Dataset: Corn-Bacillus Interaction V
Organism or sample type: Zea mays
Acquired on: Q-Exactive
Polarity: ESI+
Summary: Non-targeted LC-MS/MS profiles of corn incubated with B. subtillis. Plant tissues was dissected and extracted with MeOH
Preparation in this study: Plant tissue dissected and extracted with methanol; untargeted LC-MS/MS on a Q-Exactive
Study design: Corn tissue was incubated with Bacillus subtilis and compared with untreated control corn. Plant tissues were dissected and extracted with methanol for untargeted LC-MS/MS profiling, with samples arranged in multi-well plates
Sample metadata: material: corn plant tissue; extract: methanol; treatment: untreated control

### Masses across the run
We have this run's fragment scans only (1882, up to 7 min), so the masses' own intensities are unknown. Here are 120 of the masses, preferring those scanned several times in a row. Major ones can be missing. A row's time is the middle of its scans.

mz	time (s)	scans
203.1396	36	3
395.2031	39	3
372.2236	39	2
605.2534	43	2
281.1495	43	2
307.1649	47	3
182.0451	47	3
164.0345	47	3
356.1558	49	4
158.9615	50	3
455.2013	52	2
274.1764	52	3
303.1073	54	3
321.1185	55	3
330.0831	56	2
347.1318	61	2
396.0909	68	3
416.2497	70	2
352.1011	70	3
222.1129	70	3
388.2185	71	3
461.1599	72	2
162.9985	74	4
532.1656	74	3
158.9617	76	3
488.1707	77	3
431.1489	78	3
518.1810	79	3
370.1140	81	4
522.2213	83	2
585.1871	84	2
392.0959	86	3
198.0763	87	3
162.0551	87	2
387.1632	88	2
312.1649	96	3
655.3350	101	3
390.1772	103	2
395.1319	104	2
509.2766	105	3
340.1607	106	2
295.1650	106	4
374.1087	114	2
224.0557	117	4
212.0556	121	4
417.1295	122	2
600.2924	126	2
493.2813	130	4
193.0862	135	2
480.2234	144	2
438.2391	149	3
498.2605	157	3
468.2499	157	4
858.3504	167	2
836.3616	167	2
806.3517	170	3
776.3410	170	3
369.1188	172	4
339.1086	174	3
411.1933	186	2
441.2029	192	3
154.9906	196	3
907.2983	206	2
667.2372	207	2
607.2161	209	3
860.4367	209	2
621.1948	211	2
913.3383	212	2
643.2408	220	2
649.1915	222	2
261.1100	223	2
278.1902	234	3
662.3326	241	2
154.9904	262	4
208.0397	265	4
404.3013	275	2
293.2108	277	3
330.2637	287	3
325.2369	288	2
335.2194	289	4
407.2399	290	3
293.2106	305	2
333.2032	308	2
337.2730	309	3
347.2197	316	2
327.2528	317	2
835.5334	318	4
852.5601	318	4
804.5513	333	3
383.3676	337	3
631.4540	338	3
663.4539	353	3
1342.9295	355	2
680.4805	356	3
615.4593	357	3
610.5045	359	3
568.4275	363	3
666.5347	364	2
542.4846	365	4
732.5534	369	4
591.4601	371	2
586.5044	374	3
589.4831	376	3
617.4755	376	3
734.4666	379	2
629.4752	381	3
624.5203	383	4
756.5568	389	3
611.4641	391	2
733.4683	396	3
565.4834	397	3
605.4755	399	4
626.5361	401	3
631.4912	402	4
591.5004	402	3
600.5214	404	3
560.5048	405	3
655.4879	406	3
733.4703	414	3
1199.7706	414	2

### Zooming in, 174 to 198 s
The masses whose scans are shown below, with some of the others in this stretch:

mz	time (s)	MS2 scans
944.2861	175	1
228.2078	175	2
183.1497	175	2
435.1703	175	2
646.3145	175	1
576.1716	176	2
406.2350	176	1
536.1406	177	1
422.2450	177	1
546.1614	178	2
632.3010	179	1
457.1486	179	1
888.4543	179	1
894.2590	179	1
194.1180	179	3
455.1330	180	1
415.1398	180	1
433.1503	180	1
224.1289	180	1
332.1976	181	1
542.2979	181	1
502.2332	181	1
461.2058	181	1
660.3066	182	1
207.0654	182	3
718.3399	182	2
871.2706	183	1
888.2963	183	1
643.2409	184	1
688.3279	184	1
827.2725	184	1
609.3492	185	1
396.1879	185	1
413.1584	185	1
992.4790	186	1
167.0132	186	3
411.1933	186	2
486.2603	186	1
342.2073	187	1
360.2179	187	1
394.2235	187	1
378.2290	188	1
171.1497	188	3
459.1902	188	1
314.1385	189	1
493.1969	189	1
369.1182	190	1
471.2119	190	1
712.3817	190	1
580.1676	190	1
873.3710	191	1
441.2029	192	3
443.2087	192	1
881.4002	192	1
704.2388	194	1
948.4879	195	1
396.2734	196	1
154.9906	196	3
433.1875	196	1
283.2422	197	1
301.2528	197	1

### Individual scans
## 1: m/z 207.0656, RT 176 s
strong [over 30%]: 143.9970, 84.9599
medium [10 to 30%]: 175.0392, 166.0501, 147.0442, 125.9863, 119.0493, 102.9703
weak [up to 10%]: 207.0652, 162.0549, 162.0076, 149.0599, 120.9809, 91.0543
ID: Likely calcium adduct ion: CaC5H15N2O4+.

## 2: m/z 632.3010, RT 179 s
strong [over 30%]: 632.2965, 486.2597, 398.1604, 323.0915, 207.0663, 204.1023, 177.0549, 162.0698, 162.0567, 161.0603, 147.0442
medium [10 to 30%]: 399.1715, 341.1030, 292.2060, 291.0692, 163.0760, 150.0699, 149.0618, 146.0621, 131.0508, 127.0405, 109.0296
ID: Unassigned.

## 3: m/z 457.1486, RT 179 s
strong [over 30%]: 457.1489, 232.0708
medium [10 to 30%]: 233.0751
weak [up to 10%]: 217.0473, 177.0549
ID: Ion C22H26NaO9+, likely [M+Na]+ of C22H26O9; structure open.
Ranked candidates for C22H26O9 [M+Na]+: COc1cc(C(=O)C(CO)Oc2c(OC)cc(C=CCO)cc2OC)cc(OC)c1O (in silico) 12%; COc1cc(C(O)C(CO)Oc2c(OC)cc(C=CCO)cc2OC)cc2c1OCO2 (in silico) 5%; other 83%
Annotated peaks: m/z 177.0549 C10H9O3+; m/z 217.0473 C10H10NaO4+; m/z 232.0708 C11H13NaO4+•; m/z 457.1489 C22H26NaO9+ precursor

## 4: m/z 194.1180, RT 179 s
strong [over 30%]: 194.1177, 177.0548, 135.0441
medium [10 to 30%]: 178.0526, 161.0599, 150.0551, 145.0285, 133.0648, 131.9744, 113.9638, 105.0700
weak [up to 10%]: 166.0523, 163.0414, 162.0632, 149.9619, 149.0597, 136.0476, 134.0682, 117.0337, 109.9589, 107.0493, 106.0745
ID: Composition C11H16NO2+; not identified further. This scan alone may not settle the call.

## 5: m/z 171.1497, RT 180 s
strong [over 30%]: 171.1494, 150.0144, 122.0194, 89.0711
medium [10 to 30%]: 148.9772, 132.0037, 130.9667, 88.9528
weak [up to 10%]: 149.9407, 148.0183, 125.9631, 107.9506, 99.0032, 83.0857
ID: Best ion formula, uncertain: C9H19N2O+. This spectrum alone may not be enough to confirm it. Some main peaks are unassigned, so the spectrum may be mixed.

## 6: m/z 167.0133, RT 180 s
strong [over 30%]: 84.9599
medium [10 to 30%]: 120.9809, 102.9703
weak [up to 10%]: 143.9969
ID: Likely inorganic or metal-containing ion.

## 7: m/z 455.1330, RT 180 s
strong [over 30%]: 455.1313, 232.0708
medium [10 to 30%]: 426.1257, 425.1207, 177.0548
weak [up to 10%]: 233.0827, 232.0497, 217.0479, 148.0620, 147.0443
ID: Ion C22H24NaO9+, likely [M+Na]+ of C22H24O9; structure open. Another ion of the same compound would help confirm this.
Annotated peaks: m/z 147.0443 C9H7O2+; m/z 177.0548 C10H9O3+; m/z 217.0479 C10H10NaO4+; m/z 232.0708 C11H13NaO4+•; m/z 425.1207 C21H22NaO8+ (CH2O lost); m/z 455.1313 C22H24NaO9+ precursor

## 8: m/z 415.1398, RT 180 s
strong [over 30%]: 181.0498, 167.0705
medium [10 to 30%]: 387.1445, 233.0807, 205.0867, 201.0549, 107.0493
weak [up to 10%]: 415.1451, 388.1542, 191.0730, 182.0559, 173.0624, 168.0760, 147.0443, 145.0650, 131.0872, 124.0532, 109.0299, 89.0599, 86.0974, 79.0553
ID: Composition C22H23O8+; not identified further. This scan alone may not settle the call.
Ranked candidates: COc1cc(C=C(C=O)C(C=O)=Cc2cc(OC)c(O)c(OC)c2)cc(OC)c1O as [M+H]+ 17%; C=C(C(=O)c1cc(OC)c(O)c(OC)c1)C(CO)C(=O)c1cc(OC)c(O)c(OC)c1 as [M+H-H2O]+ 7%; COc1cc(C2OC(=O)C3C(c4cc(OC)c(O)c(OC)c4)OCC23)cc(OC)c1O as [M+H-H2O]+ (in silico) 4%; other 72%
Annotated peaks: m/z 79.0553 C6H7+; m/z 89.0599 C4H9O2+; m/z 107.0493 C7H7O+; m/z 145.0650 C10H9O+; m/z 147.0443 C9H7O2+; m/z 167.0705 C9H11O3+; m/z 181.0498 C9H9O4+; m/z 201.0549 C12H9O3+; m/z 205.0867 C12H13O3+; m/z 233.0807 C13H13O4+ (C9H10O4 lost); m/z 387.1445 C21H23O7+ (CO lost)

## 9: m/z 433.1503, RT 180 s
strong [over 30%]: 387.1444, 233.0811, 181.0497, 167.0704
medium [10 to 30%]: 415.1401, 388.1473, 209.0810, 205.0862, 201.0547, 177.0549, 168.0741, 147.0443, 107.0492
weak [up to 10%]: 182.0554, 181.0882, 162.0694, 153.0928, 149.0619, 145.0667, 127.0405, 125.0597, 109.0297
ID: Appears at about the same time as scan 7, and the two masses fit one molecule, C22H24O9, as [M+Na]+ there and [M+H]+ here. The ion is then C22H25O9+.
Ranked candidates for C22H24O9 [M+H]+: COc1cc(CC2C(=O)OCC2C(=O)c2cc(OC)c(O)c(OC)c2)cc(OC)c1O (in silico) 8%; COc1cc(C2OC(=O)C3C(c4cc(OC)c(O)c(OC)c4)OCC23)cc(OC)c1O (in silico) 4%; COc1cc(CC2COC(=O)C2C(=O)c2cc(OC)c(O)c(OC)c2)cc(OC)c1O (in silico) 3%; other 85%
Annotated peaks: m/z 107.0492 C7H7O+; m/z 125.0597 C7H9O2+; m/z 147.0443 C9H7O2+; m/z 167.0704 C9H11O3+; m/z 177.0549 C10H9O3+; m/z 181.0497 C9H9O4+; m/z 201.0547 C12H9O3+; m/z 205.0862 C12H13O3+; m/z 209.0810 C11H13O4+; m/z 233.0811 C13H13O4+; m/z 387.1444 C21H23O7+ (CH2O2 lost); m/z 415.1401 C22H23O8+ (H2O lost)

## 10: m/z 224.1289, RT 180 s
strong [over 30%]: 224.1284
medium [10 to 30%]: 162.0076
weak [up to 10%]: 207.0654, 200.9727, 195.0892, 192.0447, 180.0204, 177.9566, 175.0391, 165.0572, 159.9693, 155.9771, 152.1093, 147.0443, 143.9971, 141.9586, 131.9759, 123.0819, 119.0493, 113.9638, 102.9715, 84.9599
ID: Best ion formula, uncertain: C12H18NO3+. This spectrum alone may not be enough to confirm it.

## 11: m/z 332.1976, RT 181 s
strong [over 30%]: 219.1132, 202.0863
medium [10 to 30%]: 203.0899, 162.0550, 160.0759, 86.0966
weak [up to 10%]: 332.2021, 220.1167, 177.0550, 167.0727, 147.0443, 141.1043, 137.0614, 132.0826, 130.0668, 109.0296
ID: [M+H]+ of C18H25N3O3; a weak lead is COC(=O)C(Cc1c[nH]c2ccccc12)NC(=O)C(N)CC(C)C or something close to it.
Annotated peaks: m/z 86.0966 C5H12N+; m/z 109.0296 C6H5O2+; m/z 147.0443 C9H7O2+ (C9H19N3O lost); m/z 160.0759 C10H10NO+ (C8H16N2O2 lost); m/z 162.0550 C9H8NO2+ (C9H18N2O lost); m/z 177.0550 C10H9O3+ (C8H17N3 lost); m/z 202.0863 C12H12NO2+ (C6H14N2O lost); m/z 219.1132 C12H15N2O2+ (C6H11NO lost)

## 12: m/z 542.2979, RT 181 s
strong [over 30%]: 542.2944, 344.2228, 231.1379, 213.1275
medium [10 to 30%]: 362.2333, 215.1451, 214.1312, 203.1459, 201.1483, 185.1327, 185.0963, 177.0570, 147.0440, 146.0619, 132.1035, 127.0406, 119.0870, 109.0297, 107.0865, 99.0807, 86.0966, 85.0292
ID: Precursor loses C6H12O6 to 362.2333. Low-mass fragments fit 107.0865 C8H11+, 86.0966 C5H12N+, 85.0292 C4H5O2+.

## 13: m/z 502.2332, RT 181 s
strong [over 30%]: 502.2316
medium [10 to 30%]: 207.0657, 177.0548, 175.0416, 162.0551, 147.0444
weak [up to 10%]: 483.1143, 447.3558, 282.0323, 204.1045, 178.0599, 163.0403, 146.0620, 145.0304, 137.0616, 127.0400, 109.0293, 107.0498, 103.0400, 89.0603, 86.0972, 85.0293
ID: Low-mass fragments fit 109.0293 C6H5O2+, 107.0498 C7H7O+, 89.0603 C4H9O2+, 86.0972 C5H12N+, 85.0293 C4H5O2+.

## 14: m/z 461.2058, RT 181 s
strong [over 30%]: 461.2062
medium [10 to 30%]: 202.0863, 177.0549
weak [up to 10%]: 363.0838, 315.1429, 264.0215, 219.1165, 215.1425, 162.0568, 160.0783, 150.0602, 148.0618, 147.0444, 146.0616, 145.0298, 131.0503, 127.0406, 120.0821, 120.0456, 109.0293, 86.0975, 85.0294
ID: Low-mass fragments fit 109.0293 C6H5O2+, 86.0975 C5H12N+, 85.0294 C4H5O2+.

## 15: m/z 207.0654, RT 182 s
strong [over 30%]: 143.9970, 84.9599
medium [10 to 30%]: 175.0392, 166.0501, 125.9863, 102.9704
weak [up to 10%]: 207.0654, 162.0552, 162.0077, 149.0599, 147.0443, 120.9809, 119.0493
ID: Likely calcium adduct ion: CaC5H15N2O4+.

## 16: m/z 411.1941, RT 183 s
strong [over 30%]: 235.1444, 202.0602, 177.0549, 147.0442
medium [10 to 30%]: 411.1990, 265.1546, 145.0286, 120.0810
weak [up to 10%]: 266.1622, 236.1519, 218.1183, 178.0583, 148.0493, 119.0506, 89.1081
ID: [M+H]+ of C23H26N2O5; best candidate, uncertain: COc1cc(C=CC(=O)NCCCCNC(=O)C=Cc2ccc(O)cc2)ccc1O. Class: Cinnamic acids and derivatives.
Ranked candidates for C23H26N2O5 [M+H]+: COc1cc(C=CC(=O)NCCCCNC(=O)C=Cc2ccc(O)cc2)ccc1O 69%; Coumaroyl feruloylputrescine, COc1cc(C=CC(=O)N(CCCCN)C(=O)C=Cc2ccc(O)cc2)ccc1O 4%; other 27%
Annotated peaks: m/z 89.1081 C4H13N2+; m/z 120.0810 C8H10N+; m/z 145.0286 C9H5O2+; m/z 147.0442 C9H7O2+; m/z 177.0549 C10H9O3+; m/z 218.1183 C13H16NO2+ (C10H11NO3 lost); m/z 235.1444 C13H19N2O2+ (C10H8O3 lost); m/z 265.1546 C14H21N2O3+ (C9H6O2 lost)

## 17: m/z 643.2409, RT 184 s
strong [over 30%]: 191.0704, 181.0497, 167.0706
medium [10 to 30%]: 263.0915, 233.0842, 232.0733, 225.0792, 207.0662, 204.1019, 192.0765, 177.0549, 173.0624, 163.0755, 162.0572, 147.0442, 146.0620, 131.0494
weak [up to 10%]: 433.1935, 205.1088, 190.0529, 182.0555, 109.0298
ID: Ion C33H39O13+, likely [M+H]+ of C33H38O13; structure open.
Annotated peaks: m/z 131.0494 C9H7O+; m/z 147.0442 C9H7O2+; m/z 163.0755 C10H11O2+; m/z 167.0706 C9H11O3+; m/z 177.0549 C10H9O3+; m/z 181.0497 C9H9O4+; m/z 191.0704 C11H11O3+; m/z 207.0662 C11H11O4+; m/z 232.0733 C13H12O4+•; m/z 263.0915 C14H15O5+

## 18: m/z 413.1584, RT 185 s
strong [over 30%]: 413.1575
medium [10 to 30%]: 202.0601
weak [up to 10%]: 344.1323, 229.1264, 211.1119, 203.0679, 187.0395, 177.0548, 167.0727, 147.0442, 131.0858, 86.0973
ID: Ion C21H26NaO7+, likely [M+Na]+ of C21H26O7; structure open.
Annotated peaks: m/z 131.0858 C10H11+; m/z 147.0442 C9H7O2+; m/z 177.0548 C10H9O3+; m/z 187.0395 C11H7O3+; m/z 202.0601 C10H11NaO3+•; m/z 203.0679 C10H12NaO3+; m/z 211.1119 C15H15O+; m/z 413.1575 C21H26NaO7+ precursor

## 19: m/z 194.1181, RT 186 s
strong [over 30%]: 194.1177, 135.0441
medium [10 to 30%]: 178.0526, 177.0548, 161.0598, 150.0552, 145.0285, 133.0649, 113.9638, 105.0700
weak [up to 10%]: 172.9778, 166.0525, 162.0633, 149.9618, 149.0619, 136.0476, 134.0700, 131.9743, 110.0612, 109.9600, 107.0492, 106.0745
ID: Best ion formula, uncertain: C11H16NO2+.

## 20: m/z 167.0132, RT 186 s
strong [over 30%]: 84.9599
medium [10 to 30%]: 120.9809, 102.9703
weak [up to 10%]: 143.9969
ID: Likely inorganic or metal-containing ion.

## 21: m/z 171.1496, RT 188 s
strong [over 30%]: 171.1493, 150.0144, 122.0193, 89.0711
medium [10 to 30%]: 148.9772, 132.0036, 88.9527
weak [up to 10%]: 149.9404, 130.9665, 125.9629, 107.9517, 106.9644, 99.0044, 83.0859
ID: Best ion formula, uncertain: C9H19N2O+. This spectrum alone may not be enough to confirm it. Some main peaks are unassigned, so the spectrum may be mixed.

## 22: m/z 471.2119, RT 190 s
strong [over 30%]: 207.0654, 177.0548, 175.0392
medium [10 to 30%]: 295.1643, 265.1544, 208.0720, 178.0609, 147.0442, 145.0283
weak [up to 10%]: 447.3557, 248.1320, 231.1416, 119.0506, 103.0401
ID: Ion C25H31N2O7+, likely [M+H]+ of C25H30N2O7; structure open.
Ranked candidates for C25H30N2O7 [M+H]+: COc1cc(C=CC(=O)NCCCCNC(=O)C=Cc2cc(OC)c(O)c(OC)c2)ccc1O (in silico) 16%; COc1cc(C=CC(=O)N(CCCCN)C(=O)C=Cc2cc(OC)c(O)c(OC)c2)ccc1O (in silico) 3%; other 81%
Annotated peaks: m/z 103.0401 C4H7O3+; m/z 145.0283 C9H5O2+; m/z 147.0442 C9H7O2+; m/z 175.0392 C10H7O3+; m/z 177.0548 C10H9O3+; m/z 207.0654 C11H11O4+; m/z 208.0720 C11H12O4+•; m/z 265.1544 C14H21N2O3+; m/z 295.1643 C15H23N2O4+ (C10H8O3 lost)

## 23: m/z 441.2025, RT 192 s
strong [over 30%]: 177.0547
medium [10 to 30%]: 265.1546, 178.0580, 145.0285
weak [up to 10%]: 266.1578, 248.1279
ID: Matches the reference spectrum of Diferuloyl putrescine. Formula C24H28N2O6, ion [M+H]+, structure O=C(C=Cc1ccc(O)c(OC)c1)NCCCCNC(=O)C=Cc1ccc(O)c(OC)c1.
Annotated peaks: m/z 145.0285 C9H5O2+; m/z 177.0547 C10H9O3+ feruloyl acylium; m/z 248.1279 C14H18NO3+ (C10H11NO3 lost); m/z 265.1546 C14H21N2O3+ (C10H8O3 lost)

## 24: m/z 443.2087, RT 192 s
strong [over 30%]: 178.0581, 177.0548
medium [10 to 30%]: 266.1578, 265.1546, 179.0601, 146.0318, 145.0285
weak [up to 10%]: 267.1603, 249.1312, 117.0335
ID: [M+H]+ of C24H28N2O6, probably Diferuloyl putrescine, COc1cc(C=CC(=O)NCCCCNC(=O)C=Cc2ccc(O)c(OC)c2)ccc1O. The selected precursor is its M+2 isotope peak.

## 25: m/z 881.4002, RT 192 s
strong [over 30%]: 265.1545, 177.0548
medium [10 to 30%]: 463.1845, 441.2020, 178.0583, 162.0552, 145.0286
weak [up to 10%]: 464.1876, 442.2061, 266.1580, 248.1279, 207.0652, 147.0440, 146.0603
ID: Elutes with scan 23, and together they fit one molecule, C24H28N2O6, as [M+H]+ there and [2M+H]+ here. That would make the ion C48H57N4O12+.
Annotated peaks: m/z 145.0286 C9H5O2+; m/z 146.0603 C9H8NO+; m/z 147.0440 C9H7O2+; m/z 162.0552 C9H8NO2+; m/z 177.0548 C10H9O3+; m/z 248.1279 C14H18NO3+; m/z 265.1545 C14H21N2O3+; m/z 441.2020 C24H29N2O6+

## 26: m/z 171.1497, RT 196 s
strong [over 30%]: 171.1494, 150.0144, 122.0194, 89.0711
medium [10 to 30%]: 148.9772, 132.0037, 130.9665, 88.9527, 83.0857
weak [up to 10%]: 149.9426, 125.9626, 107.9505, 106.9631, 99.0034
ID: Best ion formula, uncertain: C9H19N2O+. This spectrum alone may not be enough to confirm it. Some main peaks are unassigned, so the spectrum may be mixed.

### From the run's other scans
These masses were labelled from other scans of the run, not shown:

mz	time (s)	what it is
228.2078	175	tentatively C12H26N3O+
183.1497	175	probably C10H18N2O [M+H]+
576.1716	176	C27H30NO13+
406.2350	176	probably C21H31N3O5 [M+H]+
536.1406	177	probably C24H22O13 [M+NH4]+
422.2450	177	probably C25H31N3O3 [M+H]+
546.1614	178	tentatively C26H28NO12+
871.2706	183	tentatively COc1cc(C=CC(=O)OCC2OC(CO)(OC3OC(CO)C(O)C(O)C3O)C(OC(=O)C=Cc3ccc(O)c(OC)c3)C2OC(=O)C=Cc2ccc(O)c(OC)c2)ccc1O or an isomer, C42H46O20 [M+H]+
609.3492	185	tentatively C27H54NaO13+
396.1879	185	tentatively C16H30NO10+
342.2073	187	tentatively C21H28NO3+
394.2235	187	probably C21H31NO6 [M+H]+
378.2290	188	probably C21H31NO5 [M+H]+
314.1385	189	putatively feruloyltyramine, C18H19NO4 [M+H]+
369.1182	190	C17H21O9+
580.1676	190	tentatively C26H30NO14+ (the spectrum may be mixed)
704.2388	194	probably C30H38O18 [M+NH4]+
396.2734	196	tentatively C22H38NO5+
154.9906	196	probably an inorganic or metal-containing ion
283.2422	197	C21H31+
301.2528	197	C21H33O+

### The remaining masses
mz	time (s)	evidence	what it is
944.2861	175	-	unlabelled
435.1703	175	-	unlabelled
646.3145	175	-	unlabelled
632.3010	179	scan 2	unlabelled
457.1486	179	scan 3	probably C22H26O9 [M+Na]+
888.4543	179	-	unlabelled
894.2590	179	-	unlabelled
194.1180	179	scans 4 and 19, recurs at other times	probably C11H16NO2+ (perhaps background, or a peak's tail)
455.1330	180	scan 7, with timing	probably [M+Na]+ of the molecule that gives 433.1503 (C22H24O9)
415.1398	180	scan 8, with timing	probably [M+H-H2O]+ of the molecule that gives 433.1503 (C22H24O9)
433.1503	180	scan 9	probably C22H24O9 [M+H]+
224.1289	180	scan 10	tentatively C12H18NO3+
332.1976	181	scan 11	tentatively COC(=O)C(Cc1c[nH]c2ccccc12)NC(=O)C(N)CC(C)C or an isomer, C18H25N3O3 [M+H]+
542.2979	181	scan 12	unlabelled
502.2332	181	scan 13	unlabelled
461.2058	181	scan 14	unlabelled
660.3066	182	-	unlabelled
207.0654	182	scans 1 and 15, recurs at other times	probably a calcium adduct ion (perhaps background, or a peak's tail)
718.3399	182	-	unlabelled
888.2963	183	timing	probably [M+NH4]+ of the molecule that gives 871.2706 (C42H46O20)
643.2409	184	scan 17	probably C33H38O13 [M+H]+
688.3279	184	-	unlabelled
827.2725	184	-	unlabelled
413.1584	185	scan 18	probably C21H26O7 [M+Na]+
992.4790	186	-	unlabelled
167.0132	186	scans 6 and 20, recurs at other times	probably an inorganic or metal-containing ion (perhaps background, or a peak's tail)
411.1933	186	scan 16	tentatively COc1cc(C=CC(=O)NCCCCNC(=O)C=Cc2ccc(O)cc2)ccc1O, C23H26N2O5 [M+H]+
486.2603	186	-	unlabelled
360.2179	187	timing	probably [M+H-H2O]+ of the molecule that gives 378.2290 (C21H31NO5)
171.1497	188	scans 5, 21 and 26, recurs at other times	tentatively C9H19N2O+ (the spectrum may be mixed) (perhaps background, or a peak's tail)
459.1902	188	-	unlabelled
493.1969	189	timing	probably [M+Na]+ of the molecule that gives 471.2119 (C25H30N2O7)
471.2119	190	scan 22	probably C25H30N2O7 [M+H]+
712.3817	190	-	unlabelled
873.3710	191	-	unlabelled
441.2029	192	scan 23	putatively Diferuloyl putrescine, C24H28N2O6 [M+H]+
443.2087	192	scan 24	perhaps an isotope peak of C24H29N2O6+
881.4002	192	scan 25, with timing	probably [2M+H]+ of the molecule that gives 441.2029 (putatively Diferuloyl putrescine)
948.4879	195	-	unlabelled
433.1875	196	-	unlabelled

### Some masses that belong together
- At 180 s, 3 masses probably come from one molecule, C22H24O9: 433.1503 [M+H]+, 455.1330 [M+Na]+ and 415.1398 [M+H-H2O]+.
- At 183 s, 2 masses probably come from one molecule, tentatively COc1cc(C=CC(=O)OCC2OC(CO)(OC3OC(CO)C(O)C(O)C3O)C(OC(=O)C=Cc3ccc(O)c(OC)c3)C2OC(=O)C=Cc2ccc(O)c(OC)c2)ccc1O or an isomer (C42H46O20): 871.2706 [M+H]+ and 888.2963 [M+NH4]+.
- At 188 s, 2 masses probably come from one molecule, C21H31NO5: 378.2290 [M+H]+ and 360.2179 [M+H-H2O]+.
- At 190 s, 2 masses probably come from one molecule, C25H30N2O7: 471.2119 [M+H]+ and 493.1969 [M+Na]+.
- At 192 s, 2 masses probably come from one molecule, putatively Diferuloyl putrescine (C24H28N2O6): 441.2029 [M+H]+ and 881.4002 [2M+H]+.